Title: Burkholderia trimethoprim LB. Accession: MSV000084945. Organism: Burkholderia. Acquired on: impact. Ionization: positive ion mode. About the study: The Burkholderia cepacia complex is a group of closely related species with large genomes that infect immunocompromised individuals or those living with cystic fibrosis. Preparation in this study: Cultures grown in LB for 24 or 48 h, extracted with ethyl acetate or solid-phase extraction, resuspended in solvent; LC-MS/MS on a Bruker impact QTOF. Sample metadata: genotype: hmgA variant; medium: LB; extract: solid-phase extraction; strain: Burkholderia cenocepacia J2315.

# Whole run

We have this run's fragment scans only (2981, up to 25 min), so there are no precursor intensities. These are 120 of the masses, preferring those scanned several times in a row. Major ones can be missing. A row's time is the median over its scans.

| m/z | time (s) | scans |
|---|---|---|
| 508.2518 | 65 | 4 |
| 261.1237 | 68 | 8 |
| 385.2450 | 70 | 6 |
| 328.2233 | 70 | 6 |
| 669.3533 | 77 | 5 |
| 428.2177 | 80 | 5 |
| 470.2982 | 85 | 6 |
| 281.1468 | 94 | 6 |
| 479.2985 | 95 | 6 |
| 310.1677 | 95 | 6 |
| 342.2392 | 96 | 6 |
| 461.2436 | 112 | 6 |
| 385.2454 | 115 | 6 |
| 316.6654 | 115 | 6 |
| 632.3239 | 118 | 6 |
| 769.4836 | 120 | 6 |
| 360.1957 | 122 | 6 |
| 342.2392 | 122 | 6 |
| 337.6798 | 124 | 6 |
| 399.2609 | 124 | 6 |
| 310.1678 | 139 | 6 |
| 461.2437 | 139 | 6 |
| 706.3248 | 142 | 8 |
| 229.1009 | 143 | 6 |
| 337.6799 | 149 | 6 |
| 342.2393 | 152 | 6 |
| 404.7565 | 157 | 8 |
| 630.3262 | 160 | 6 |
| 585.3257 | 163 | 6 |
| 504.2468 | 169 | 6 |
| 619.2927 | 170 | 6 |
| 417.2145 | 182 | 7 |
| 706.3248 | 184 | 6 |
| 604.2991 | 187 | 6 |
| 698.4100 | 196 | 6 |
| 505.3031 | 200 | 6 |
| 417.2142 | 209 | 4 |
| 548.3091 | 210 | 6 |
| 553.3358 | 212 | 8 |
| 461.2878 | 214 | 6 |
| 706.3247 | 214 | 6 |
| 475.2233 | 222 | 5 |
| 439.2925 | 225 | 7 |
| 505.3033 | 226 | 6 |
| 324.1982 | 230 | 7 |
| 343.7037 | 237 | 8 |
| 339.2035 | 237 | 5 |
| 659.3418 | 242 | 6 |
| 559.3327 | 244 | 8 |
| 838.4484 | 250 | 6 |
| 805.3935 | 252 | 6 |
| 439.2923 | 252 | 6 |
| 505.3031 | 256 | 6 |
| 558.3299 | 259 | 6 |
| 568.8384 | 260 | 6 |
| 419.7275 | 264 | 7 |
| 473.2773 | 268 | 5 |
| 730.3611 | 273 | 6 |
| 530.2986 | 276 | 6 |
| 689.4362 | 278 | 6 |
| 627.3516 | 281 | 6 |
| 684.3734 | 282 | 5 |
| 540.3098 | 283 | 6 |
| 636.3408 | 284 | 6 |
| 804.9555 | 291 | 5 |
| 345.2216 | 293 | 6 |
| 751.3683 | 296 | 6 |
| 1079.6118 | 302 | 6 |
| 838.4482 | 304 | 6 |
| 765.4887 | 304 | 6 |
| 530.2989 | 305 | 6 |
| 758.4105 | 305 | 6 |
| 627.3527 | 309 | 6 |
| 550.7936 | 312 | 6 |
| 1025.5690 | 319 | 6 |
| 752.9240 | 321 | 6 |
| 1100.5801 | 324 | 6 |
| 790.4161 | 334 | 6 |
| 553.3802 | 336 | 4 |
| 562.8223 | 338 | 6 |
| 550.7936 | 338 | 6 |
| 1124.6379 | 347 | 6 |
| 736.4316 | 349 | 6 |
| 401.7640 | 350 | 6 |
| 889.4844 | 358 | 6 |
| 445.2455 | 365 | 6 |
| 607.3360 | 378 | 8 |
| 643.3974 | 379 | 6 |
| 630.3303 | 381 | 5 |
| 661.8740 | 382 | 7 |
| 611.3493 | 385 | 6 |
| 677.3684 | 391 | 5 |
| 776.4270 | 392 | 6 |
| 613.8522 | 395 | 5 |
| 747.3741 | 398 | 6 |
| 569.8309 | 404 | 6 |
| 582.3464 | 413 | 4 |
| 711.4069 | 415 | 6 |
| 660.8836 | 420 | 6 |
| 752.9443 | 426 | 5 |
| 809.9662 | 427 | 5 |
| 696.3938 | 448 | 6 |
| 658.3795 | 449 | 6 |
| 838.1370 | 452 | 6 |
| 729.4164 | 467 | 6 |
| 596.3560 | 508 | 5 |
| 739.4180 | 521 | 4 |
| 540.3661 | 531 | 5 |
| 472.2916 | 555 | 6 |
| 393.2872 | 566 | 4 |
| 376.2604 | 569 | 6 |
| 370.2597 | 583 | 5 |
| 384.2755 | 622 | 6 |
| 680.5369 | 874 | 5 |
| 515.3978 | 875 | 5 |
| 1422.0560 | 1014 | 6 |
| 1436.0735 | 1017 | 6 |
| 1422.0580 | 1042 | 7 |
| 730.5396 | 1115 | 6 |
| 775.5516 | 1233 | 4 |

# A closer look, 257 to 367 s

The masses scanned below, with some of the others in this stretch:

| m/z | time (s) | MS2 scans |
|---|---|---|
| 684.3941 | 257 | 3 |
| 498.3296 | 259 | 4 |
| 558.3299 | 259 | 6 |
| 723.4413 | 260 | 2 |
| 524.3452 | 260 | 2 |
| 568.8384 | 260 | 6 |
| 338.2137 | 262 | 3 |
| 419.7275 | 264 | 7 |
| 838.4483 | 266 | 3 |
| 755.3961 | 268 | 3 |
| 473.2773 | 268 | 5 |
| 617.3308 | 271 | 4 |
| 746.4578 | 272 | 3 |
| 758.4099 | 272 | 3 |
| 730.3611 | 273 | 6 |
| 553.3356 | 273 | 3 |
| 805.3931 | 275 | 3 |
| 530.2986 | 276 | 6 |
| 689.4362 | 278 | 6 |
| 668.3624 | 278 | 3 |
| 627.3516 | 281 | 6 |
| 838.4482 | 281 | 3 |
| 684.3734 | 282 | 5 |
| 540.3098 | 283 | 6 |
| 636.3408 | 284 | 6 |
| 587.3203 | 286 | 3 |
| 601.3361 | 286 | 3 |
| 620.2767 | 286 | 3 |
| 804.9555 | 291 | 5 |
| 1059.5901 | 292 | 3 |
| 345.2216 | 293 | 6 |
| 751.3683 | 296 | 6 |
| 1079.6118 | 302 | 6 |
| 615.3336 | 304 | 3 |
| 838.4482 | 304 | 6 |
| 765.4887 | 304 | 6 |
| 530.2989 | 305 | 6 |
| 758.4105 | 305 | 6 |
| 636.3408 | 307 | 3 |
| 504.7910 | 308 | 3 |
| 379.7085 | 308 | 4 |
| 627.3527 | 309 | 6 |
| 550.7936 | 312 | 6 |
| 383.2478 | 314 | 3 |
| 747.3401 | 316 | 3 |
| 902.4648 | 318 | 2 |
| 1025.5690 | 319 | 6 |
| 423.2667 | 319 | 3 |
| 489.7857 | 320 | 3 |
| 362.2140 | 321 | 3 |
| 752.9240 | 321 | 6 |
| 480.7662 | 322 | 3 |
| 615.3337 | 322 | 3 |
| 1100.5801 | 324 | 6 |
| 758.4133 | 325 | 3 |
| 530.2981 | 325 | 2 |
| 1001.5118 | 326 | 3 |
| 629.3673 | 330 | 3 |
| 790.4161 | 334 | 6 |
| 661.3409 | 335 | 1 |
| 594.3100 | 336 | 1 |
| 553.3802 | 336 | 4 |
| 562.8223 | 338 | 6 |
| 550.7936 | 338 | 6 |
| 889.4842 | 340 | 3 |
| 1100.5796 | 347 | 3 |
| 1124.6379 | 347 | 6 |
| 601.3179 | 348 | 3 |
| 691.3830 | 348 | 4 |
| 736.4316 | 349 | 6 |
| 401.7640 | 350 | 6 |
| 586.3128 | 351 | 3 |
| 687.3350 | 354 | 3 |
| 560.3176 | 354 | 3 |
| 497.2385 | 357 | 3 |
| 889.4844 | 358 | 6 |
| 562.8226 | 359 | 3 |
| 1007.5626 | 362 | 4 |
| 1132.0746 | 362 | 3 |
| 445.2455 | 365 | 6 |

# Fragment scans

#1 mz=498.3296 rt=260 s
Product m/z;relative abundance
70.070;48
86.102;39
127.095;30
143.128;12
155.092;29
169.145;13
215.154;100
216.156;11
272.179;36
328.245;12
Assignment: The ion is C24H44N5O6+. This scan alone may not settle the call.

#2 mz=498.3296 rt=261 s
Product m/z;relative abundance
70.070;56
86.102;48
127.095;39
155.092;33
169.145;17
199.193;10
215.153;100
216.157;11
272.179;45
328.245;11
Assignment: The ion is C24H44N5O6+. This scan alone may not settle the call.

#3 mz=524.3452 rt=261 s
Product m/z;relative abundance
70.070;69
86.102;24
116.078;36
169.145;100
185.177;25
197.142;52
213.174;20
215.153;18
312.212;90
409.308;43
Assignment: Tentatively CC(C)CC(NC(=O)C(N)C(C)C)C(=O)N1CCCC1C(=O)NC(C(=O)N1CCCC1C(=O)O)C(C)C or a related isomer (C26H45N5O6, [M+H]+). Class: Polypeptides. This scan alone may not settle the call.
Peak formulas, by exact mass:
  312.212 C12H30N3O6+
  169.145 C8H17N4+

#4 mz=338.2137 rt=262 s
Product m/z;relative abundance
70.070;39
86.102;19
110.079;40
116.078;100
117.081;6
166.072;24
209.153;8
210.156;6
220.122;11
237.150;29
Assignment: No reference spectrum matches. No formula scored well.

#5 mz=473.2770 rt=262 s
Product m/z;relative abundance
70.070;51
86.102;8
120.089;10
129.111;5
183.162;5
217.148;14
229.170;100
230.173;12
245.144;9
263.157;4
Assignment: Ion C25H37N4O5+, likely [M+H]+ of C25H36N4O5; structure open. Class: Polypeptides. This scan alone may not settle the call.
Ranked candidates for C25H36N4O5 [M+H]+:
  13% CCC(C)C(NC(=O)C1CCCN1C(=O)C(Cc1ccccc1)NC(=O)C1CCCN1)C(=O)O (in silico)
  4% CC(C)CC(NC(=O)C1CCCN1C(=O)C(Cc1ccccc1)NC(=O)C1CCCN1)C(=O)O (in silico)
  83% none of these
Peak formulas, by exact mass:
  229.170 C15H21N2+

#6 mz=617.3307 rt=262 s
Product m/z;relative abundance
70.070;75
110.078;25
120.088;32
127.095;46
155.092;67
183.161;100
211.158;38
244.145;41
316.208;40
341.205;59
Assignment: Ion C30H45N6O8+, likely [M+H]+ of C30H44N6O8; structure open. Class: Polypeptides. This scan alone may not settle the call.
Ranked candidates for C30H44N6O8 [M+H]+:
  7% CC(C)CC(NC(=O)C1CCCN1C(=O)C(Cc1ccccc1)NC(=O)C1CCCN1C(=O)CN)C(=O)NC(CO)C(=O)O (in silico)
  7% CCC(C)C(NC(=O)C1CCCN1C(=O)C(Cc1ccccc1)NC(=O)C1CCCN1C(=O)CN)C(=O)NC(CO)C(=O)O (in silico)
  86% none of these
Peak formulas, by exact mass:
  244.145 C16H20O2+•
  183.161 C9H19N4+
  155.092 C6H11N4O+

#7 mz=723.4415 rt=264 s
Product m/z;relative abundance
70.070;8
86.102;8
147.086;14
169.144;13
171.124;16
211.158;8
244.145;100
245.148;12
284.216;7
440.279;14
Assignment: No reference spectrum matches. No formula scored well. Fragments with one fitting formula: 171.124 C7H15N4O+, 169.144 C8H17N4+.

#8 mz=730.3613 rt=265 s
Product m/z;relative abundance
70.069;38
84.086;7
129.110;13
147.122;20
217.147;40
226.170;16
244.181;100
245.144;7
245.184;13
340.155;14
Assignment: Ion C35H52N7O8S+, likely [M+H]+ of C35H51N7O8S; structure open. This scan alone may not settle the call.
Peak formulas, by exact mass:
  244.181 C15H22N3+
  217.147 C9H21N4S+

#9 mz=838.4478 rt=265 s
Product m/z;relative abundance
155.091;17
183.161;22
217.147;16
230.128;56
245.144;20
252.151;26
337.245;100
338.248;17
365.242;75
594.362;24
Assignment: Ion C41H60N9O10+, likely [M+H]+ of C41H59N9O10; structure open. Class: Peptidomimetics. This scan alone may not settle the call.
Ranked candidates for C41H59N9O10 [M+H]+:
  42% CCC(C)C(NC(=O)C1CCCN1C(=O)CNC(=O)C1CCCN1C(=O)C(Cc1ccccc1)NC(=O)C1CCCN1)C(=O)N1CCCC1C(=O)NC(CC(N)=O)C(=O)O
  4% CC(C)CC(NC(=O)C1CCCN1C(=O)CNC(=O)C1CCCN1C(=O)C(Cc1ccccc1)NC(=O)C1CCCN1)C(=O)N1CCCC1C(=O)NC(CC(N)=O)C(=O)O (in silico)
  54% none of these
Peak formulas, by exact mass:
  252.151 C18H20O+•
  230.128 C13H16N3O+
  183.161 C9H19N4+

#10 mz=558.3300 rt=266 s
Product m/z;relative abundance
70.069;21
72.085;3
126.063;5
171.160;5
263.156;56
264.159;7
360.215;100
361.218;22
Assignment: [M+H]+ of C29H43N5O6; probably CC(C)C(N)C(=O)NC(C(=O)N1CCCC1C(=O)N1CCCC1C(=O)NC(Cc1ccccc1)C(=O)O)C(C)C or a near isomer. Class: Polypeptides. This scan alone may not settle the call.
Peak formulas, by exact mass:
  360.215 C19H28N4O3+•
  171.160 C8H19N4+

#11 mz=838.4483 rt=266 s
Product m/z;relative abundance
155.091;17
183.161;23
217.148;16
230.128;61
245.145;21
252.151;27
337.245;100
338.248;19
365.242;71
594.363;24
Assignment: Ion C41H60N9O10+, likely [M+H]+ of C41H59N9O10; structure open. This scan alone may not settle the call.
Ranked candidates for C41H59N9O10 [M+H]+:
  35% CCC(C)C(NC(=O)C1CCCN1C(=O)CNC(=O)C1CCCN1C(=O)C(Cc1ccccc1)NC(=O)C1CCCN1)C(=O)N1CCCC1C(=O)NC(CC(N)=O)C(=O)O
  3% CC(C)CC(NC(=O)C1CCCN1C(=O)CNC(=O)C1CCCN1C(=O)C(Cc1ccccc1)NC(=O)C1CCCN1)C(=O)N1CCCC1C(=O)NC(CC(N)=O)C(=O)O (in silico)
  62% none of these
Peak formulas, by exact mass:
  252.151 C18H20O+•
  230.128 C13H16N3O+
  183.161 C9H19N4+

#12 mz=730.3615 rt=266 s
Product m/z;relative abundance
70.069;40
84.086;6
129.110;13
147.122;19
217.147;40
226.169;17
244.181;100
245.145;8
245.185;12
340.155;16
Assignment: Ion C35H52N7O8S+, likely [M+H]+ of C35H51N7O8S; structure open. Class: Carboxylic acids and derivatives. This scan alone may not settle the call.
Peak formulas, by exact mass:
  244.181 C15H22N3+
  217.147 C9H21N4S+

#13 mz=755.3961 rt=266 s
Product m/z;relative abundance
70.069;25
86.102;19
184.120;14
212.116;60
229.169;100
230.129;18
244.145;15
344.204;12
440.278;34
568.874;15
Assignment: Ion C33H55N8O12+, likely [M+H]+ of C33H54N8O12; structure open. This scan alone may not settle the call.
Peak formulas, by exact mass:
  440.278 C27H38NO4+
  344.204 C13H26N7O4+
  244.145 C14H18N3O+
  230.129 C13H16N3O+
  229.169 C15H21N2+
  184.120 C7H14N5O+

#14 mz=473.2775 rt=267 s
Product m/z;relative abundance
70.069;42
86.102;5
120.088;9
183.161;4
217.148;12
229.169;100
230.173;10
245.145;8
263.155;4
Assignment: Ion C25H37N4O5+, likely [M+H]+ of C25H36N4O5; structure open. Class: Polypeptides. This scan alone may not settle the call.
Ranked candidates for C25H36N4O5 [M+H]+:
  13% CCC(C)C(NC(=O)C1CCCN1C(=O)C(Cc1ccccc1)NC(=O)C1CCCN1)C(=O)O (in silico)
  4% CC(C)CC(NC(=O)C1CCCN1C(=O)C(Cc1ccccc1)NC(=O)C1CCCN1)C(=O)O (in silico)
  83% none of these
Peak formulas, by exact mass:
  229.169 C15H21N2+
  183.161 C9H19N4+

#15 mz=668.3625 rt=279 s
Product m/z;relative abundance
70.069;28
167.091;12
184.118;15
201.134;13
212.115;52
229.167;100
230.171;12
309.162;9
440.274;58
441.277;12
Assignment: Ion C30H50N7O10+, likely [M+H]+ of C30H49N7O10; structure open. This scan alone may not settle the call.
Peak formulas, by exact mass:
  440.274 C22H38N3O6+
  309.162 C24H21+
  212.115 C8H14N5O2+
  201.134 C8H17N4O2+
  167.091 C6H15O5+

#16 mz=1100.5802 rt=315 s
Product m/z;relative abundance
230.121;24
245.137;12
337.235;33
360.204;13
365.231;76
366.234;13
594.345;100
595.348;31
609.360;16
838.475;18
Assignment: The ion is C55H78N11O13+. Class: Carboxylic acids and derivatives. This scan alone may not settle the call.
Peak formulas, by exact mass:
  337.235 C16H29N6O2+

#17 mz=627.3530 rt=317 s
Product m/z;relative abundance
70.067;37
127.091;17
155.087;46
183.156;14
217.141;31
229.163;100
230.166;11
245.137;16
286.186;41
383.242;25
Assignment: Ion formula probably C32H47N6O7+. This scan alone may not settle the call.

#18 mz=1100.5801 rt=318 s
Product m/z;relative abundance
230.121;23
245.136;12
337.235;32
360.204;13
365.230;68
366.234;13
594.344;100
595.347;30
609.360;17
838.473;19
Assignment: The ion is C55H78N11O13+. Class: Carboxylic acids and derivatives. This scan alone may not settle the call.
Peak formulas, by exact mass:
  360.204 C18H26N5O3+
  337.235 C16H29N6O2+

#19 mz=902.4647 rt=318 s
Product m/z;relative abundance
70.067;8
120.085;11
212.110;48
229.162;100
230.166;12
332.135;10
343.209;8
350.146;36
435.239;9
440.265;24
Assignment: The ion is C42H64N9O13+. This scan alone may not settle the call.

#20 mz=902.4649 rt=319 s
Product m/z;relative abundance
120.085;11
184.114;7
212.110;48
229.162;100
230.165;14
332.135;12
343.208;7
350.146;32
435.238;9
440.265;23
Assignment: Ion formula probably C42H64N9O13+. This scan alone may not settle the call.

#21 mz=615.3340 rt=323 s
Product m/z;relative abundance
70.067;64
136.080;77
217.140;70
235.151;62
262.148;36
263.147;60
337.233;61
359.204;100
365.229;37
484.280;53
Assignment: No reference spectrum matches. No formula scored well.

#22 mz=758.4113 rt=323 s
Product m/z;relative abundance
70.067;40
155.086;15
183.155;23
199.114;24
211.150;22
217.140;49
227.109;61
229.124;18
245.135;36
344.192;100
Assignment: Ion C37H56N7O10+, likely [M+H]+ of C37H55N7O10; structure open. This scan alone may not settle the call.
Ranked candidates for C37H55N7O10 [M+H]+:
  16% CC(NC(=O)C(N)C(C)C)C(=O)N1CCCC1C(=O)NC(Cc1ccccc1)C(=O)N1CCCC1C(=O)NC(CCC(=O)O)C(=O)NC(C(=O)O)C(C)C (in silico)
  84% none of these
Peak formulas, by exact mass:
  245.135 C8H17N6O3+
  217.140 C7H17N6O2+
  155.086 C12H11+

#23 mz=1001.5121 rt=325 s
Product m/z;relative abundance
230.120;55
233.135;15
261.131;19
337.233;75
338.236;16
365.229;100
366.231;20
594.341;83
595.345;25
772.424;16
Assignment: Ion C50H69N10O12+, likely [M+H]+ of C50H68N10O12; structure open. Class: Carboxylic acids and derivatives. This scan alone may not settle the call.
Ranked candidates for C50H68N10O12 [M+H]+:
  31% CCC(C)C(NC(=O)C1CCCN1C(=O)CNC(=O)C1CCCN1C(=O)C(Cc1ccccc1)NC(=O)C1CCCN1C(=O)C(N)Cc1ccc(O)cc1)C(=O)N1CCCC1C(=O)NC(CC(N)=O)C(=O)O
  69% none of these
Peak formulas, by exact mass:
  337.233 C15H33N2O6+
  261.131 C8H17N6O4+
  233.135 C7H17N6O3+

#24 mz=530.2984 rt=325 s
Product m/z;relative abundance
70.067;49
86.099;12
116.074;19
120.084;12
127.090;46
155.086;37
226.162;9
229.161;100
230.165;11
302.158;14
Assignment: The ion is C27H40N5O6+. This scan alone may not settle the call. Some main peaks are unassigned, so the spectrum may be mixed.

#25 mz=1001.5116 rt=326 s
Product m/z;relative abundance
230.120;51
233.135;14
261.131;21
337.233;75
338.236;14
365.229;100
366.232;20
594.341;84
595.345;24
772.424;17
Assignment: Ion C50H69N10O12+, likely [M+H]+ of C50H68N10O12; structure open. Class: Carboxylic acids and derivatives. This scan alone may not settle the call.
Ranked candidates for C50H68N10O12 [M+H]+:
  31% CCC(C)C(NC(=O)C1CCCN1C(=O)CNC(=O)C1CCCN1C(=O)C(Cc1ccccc1)NC(=O)C1CCCN1C(=O)C(N)Cc1ccc(O)cc1)C(=O)N1CCCC1C(=O)NC(CC(N)=O)C(=O)O
  69% none of these
Peak formulas, by exact mass:
  337.233 C15H33N2O6+
  261.131 C8H17N6O4+
  233.135 C7H17N6O3+

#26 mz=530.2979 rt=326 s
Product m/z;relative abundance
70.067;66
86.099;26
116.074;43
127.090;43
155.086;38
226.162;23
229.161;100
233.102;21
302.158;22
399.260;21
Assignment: The ion is C27H40N5O6+. This scan alone may not settle the call. Some main peaks are unassigned, so the spectrum may be mixed.

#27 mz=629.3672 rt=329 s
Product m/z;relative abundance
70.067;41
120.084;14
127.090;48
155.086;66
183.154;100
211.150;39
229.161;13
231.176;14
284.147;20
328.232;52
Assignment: The ion is C32H49N6O7+. This scan alone may not settle the call.

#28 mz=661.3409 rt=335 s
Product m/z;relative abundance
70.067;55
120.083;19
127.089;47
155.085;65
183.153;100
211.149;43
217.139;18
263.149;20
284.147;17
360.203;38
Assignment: Ion C32H49N6O7S+, likely [M+H]+ of C32H48N6O7S; structure open.

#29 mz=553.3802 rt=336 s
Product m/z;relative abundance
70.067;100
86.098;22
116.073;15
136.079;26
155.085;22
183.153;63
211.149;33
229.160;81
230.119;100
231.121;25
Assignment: The ion is C28H50N5O6+. The selected precursor is its M+1 isotope peak.

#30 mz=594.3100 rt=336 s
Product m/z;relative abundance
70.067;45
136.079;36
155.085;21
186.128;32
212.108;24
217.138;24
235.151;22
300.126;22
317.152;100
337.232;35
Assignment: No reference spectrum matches. No formula scored well. Fragments with one fitting formula: 155.085 C12H11+.

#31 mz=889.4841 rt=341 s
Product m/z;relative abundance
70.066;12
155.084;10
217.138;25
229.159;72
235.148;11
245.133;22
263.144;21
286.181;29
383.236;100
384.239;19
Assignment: Tentatively CCC(C)C(NC(=O)C1CCCN1C(=O)CNC(=O)C1CCCN1C(=O)C(Cc1ccccc1)NC(=O)C1CCCN1C(=O)C(Cc1ccc(O)cc1)NC(=O)C(N)C(C)C)C(=O)O or a related isomer (C46H64N8O10, [M+H]+). Class: Carboxylic acids and derivatives.
Ranked candidates for C46H64N8O10 [M+H]+:
  34% CCC(C)C(NC(=O)C1CCCN1C(=O)CNC(=O)C1CCCN1C(=O)C(Cc1ccccc1)NC(=O)C1CCCN1C(=O)C(Cc1ccc(O)cc1)NC(=O)C(N)C(C)C)C(=O)O
  3% CCC(C)C(NC(=O)C1CCCN1C(=O)CNC(=O)C1CCCN1C(=O)C(Cc1ccccc1)NC(=O)C1CCCN1C(=O)C(NC(=O)C(N)Cc1ccc(O)cc1)C(C)C)C(=O)O (in silico)
  63% none of these
Peak formulas, by exact mass:
  235.148 C18H19+
  229.159 C16H21O+

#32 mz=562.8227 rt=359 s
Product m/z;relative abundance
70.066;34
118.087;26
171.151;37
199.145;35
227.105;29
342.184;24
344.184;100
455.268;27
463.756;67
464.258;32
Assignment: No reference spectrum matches. No formula scored well. Fragments with one fitting formula: 70.066 C4H8N+. Often a marker: 70.066 (proline immonium); isomers are possible.

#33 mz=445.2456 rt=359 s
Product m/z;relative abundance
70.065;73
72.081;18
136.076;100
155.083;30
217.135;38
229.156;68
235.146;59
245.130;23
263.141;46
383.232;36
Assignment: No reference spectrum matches. No formula scored well. Fragments with one fitting formula: 72.081 C4H10N+, 70.065 C4H8N+. Often a marker: 70.065 (proline immonium); isomers are possible.

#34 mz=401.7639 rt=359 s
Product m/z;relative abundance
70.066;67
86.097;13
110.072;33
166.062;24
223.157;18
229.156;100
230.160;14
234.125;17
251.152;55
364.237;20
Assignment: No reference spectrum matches. No formula scored well. Fragments with one fitting formula: 86.097 C5H12N+, 70.066 C4H8N+. Often a marker: 70.066 (proline immonium); isomers are possible.

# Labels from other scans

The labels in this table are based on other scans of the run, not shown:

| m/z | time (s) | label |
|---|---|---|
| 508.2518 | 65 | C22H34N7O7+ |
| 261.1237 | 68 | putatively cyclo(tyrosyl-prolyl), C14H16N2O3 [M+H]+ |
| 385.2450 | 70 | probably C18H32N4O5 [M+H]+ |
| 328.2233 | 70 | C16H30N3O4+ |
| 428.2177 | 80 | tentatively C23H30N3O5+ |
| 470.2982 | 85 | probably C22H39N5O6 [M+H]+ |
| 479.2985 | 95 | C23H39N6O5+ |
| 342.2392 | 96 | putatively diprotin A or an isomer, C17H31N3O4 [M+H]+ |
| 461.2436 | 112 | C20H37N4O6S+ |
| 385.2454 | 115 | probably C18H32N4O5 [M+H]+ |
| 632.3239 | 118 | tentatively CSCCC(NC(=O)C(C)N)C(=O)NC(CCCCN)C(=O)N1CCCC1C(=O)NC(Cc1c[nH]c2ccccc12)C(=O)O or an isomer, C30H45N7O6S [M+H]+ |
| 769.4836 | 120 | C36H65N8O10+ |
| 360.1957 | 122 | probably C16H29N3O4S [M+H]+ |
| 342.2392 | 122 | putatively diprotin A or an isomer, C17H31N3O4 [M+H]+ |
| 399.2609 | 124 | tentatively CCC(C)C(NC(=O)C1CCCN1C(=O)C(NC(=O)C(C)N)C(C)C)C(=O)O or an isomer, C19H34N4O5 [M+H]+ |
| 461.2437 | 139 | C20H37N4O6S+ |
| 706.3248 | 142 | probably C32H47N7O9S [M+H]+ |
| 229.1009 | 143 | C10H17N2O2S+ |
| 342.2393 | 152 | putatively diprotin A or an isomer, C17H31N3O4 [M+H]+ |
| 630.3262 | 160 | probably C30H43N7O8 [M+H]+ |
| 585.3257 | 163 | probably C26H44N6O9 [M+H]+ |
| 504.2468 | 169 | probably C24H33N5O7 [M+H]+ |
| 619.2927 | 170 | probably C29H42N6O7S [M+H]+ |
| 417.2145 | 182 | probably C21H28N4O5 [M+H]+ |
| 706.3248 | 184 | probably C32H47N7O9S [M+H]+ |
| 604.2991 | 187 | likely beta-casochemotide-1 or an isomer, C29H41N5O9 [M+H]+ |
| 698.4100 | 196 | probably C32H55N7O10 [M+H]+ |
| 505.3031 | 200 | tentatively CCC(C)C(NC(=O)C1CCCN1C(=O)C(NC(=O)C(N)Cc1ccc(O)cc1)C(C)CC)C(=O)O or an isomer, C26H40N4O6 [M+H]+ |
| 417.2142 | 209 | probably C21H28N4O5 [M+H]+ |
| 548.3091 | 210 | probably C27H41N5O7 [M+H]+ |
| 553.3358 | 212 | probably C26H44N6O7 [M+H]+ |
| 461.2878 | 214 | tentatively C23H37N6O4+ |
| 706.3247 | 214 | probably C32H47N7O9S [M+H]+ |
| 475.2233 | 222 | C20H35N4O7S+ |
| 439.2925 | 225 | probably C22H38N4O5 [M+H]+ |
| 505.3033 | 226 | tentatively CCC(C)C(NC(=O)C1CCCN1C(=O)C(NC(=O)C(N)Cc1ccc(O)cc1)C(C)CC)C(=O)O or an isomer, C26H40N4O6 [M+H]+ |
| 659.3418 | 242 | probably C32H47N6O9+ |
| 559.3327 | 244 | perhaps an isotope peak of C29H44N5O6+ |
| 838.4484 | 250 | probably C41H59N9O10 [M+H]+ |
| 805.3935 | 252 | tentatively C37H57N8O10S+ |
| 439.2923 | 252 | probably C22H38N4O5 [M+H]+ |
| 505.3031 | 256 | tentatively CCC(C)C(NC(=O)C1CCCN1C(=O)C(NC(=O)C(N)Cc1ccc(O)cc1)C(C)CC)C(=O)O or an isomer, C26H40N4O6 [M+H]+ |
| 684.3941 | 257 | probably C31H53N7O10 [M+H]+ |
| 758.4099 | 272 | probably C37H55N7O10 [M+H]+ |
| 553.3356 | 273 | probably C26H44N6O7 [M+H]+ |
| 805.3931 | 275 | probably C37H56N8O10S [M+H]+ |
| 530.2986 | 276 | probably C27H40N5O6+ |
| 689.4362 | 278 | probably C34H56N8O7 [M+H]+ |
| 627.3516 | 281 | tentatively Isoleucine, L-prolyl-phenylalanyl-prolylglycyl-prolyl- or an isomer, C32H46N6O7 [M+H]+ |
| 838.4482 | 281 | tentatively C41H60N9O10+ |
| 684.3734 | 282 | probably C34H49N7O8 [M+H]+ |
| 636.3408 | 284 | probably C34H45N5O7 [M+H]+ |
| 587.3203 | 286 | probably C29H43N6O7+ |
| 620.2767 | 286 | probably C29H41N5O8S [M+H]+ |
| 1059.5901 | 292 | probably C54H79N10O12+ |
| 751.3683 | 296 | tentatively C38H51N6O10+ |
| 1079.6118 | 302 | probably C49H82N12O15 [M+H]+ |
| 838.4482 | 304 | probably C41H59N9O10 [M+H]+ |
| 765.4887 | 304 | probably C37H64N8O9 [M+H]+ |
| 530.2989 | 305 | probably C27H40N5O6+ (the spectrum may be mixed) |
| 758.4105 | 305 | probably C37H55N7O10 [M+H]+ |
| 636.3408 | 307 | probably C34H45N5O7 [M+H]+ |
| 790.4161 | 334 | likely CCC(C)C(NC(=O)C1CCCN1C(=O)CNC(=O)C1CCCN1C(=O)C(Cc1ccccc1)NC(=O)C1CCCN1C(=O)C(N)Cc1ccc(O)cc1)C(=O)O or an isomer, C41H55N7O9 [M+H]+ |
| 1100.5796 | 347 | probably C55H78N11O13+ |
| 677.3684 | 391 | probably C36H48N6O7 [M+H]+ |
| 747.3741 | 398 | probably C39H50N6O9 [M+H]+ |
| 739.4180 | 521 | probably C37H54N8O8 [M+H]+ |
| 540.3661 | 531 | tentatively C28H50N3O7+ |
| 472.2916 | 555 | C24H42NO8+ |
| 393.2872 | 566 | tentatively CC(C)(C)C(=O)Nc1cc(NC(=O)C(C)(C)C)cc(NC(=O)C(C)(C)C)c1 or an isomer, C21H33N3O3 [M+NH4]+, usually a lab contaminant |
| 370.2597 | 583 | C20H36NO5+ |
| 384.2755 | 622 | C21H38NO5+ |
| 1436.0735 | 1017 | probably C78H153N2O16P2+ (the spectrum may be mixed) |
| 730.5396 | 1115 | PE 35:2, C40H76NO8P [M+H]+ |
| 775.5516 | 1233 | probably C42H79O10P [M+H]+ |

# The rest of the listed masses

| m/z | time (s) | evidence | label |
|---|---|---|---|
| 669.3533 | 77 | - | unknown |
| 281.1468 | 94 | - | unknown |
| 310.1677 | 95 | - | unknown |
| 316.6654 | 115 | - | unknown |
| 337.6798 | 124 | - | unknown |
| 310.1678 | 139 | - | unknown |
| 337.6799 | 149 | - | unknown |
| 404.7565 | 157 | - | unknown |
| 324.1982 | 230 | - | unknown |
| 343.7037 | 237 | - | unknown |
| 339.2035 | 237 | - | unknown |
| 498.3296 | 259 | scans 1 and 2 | probably C24H44N5O6+ |
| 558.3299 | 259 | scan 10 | likely CC(C)C(N)C(=O)NC(C(=O)N1CCCC1C(=O)N1CCCC1C(=O)NC(Cc1ccccc1)C(=O)O)C(C)C or an isomer, C29H43N5O6 [M+H]+ |
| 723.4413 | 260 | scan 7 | unknown |
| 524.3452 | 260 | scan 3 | tentatively CC(C)CC(NC(=O)C(N)C(C)C)C(=O)N1CCCC1C(=O)NC(C(=O)N1CCCC1C(=O)O)C(C)C or an isomer, C26H45N5O6 [M+H]+ |
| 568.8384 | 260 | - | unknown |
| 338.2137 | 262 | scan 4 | unknown |
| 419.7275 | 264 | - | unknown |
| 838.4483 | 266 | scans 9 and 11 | probably C41H59N9O10 [M+H]+ |
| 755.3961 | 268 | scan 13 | probably C33H54N8O12 [M+H]+ |
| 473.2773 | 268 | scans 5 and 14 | probably C25H36N4O5 [M+H]+ |
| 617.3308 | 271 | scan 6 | probably C30H44N6O8 [M+H]+ |
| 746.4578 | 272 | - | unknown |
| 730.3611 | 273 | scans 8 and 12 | probably C35H51N7O8S [M+H]+ |
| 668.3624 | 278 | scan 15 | probably C30H49N7O10 [M+H]+ |
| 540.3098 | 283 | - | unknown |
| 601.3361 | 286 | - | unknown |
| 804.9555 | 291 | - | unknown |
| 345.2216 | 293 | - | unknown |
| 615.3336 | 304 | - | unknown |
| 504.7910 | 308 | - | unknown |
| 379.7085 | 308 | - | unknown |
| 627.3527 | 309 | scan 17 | tentatively C32H47N6O7+ |
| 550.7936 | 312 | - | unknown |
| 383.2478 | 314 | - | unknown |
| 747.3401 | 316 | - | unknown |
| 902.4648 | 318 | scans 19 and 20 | probably C42H64N9O13+ |
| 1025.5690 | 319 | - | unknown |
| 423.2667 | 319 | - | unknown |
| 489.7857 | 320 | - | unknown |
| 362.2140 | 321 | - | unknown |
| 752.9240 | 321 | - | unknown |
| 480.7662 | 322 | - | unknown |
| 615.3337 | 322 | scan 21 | unknown |
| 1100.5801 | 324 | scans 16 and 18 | probably C55H78N11O13+ |
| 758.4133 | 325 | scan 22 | probably C37H55N7O10 [M+H]+ |
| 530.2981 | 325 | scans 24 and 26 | probably C27H40N5O6+ (the spectrum may be mixed) |
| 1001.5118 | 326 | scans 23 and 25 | probably C50H68N10O12 [M+H]+ |
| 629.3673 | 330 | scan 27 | probably C32H49N6O7+ |
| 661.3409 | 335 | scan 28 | probably C32H48N6O7S [M+H]+ |
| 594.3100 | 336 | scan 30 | unknown |
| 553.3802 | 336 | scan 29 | perhaps an isotope peak of C28H50N5O6+ |
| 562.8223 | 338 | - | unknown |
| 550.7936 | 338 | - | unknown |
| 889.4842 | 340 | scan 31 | tentatively CCC(C)C(NC(=O)C1CCCN1C(=O)CNC(=O)C1CCCN1C(=O)C(Cc1ccccc1)NC(=O)C1CCCN1C(=O)C(Cc1ccc(O)cc1)NC(=O)C(N)C(C)C)C(=O)O or an isomer, C46H64N8O10 [M+H]+ |
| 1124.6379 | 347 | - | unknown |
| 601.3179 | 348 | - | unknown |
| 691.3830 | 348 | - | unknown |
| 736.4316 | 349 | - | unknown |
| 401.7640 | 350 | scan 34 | unknown |
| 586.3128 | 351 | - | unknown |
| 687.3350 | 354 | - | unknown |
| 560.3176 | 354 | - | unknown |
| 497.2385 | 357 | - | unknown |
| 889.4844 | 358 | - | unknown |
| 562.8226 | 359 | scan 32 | unknown |
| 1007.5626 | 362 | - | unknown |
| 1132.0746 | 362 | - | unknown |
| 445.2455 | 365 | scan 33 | unknown |
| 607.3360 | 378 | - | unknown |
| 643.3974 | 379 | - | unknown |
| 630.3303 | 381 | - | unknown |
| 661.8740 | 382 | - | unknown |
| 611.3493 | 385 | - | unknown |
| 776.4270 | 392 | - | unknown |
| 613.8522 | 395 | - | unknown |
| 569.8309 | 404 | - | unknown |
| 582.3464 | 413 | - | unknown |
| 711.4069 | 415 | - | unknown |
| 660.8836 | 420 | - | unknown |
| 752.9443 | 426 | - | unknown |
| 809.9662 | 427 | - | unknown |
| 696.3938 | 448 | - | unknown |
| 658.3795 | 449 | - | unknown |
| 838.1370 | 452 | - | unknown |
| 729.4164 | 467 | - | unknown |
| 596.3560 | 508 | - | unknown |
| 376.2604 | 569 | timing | probably [M+H]+ of the molecule that gives 393.2872 (C21H33N3O3), usually a lab contaminant |
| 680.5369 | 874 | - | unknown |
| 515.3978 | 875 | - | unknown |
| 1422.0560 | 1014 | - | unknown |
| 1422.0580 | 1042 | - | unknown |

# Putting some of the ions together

- At 566 s, 2 masses probably come from one molecule, tentatively CC(C)(C)C(=O)Nc1cc(NC(=O)C(C)(C)C)cc(NC(=O)C(C)(C)C)c1 or an isomer (C21H33N3O3), usually a lab contaminant: 393.2872 [M+NH4]+ and 376.2604 [M+H]+.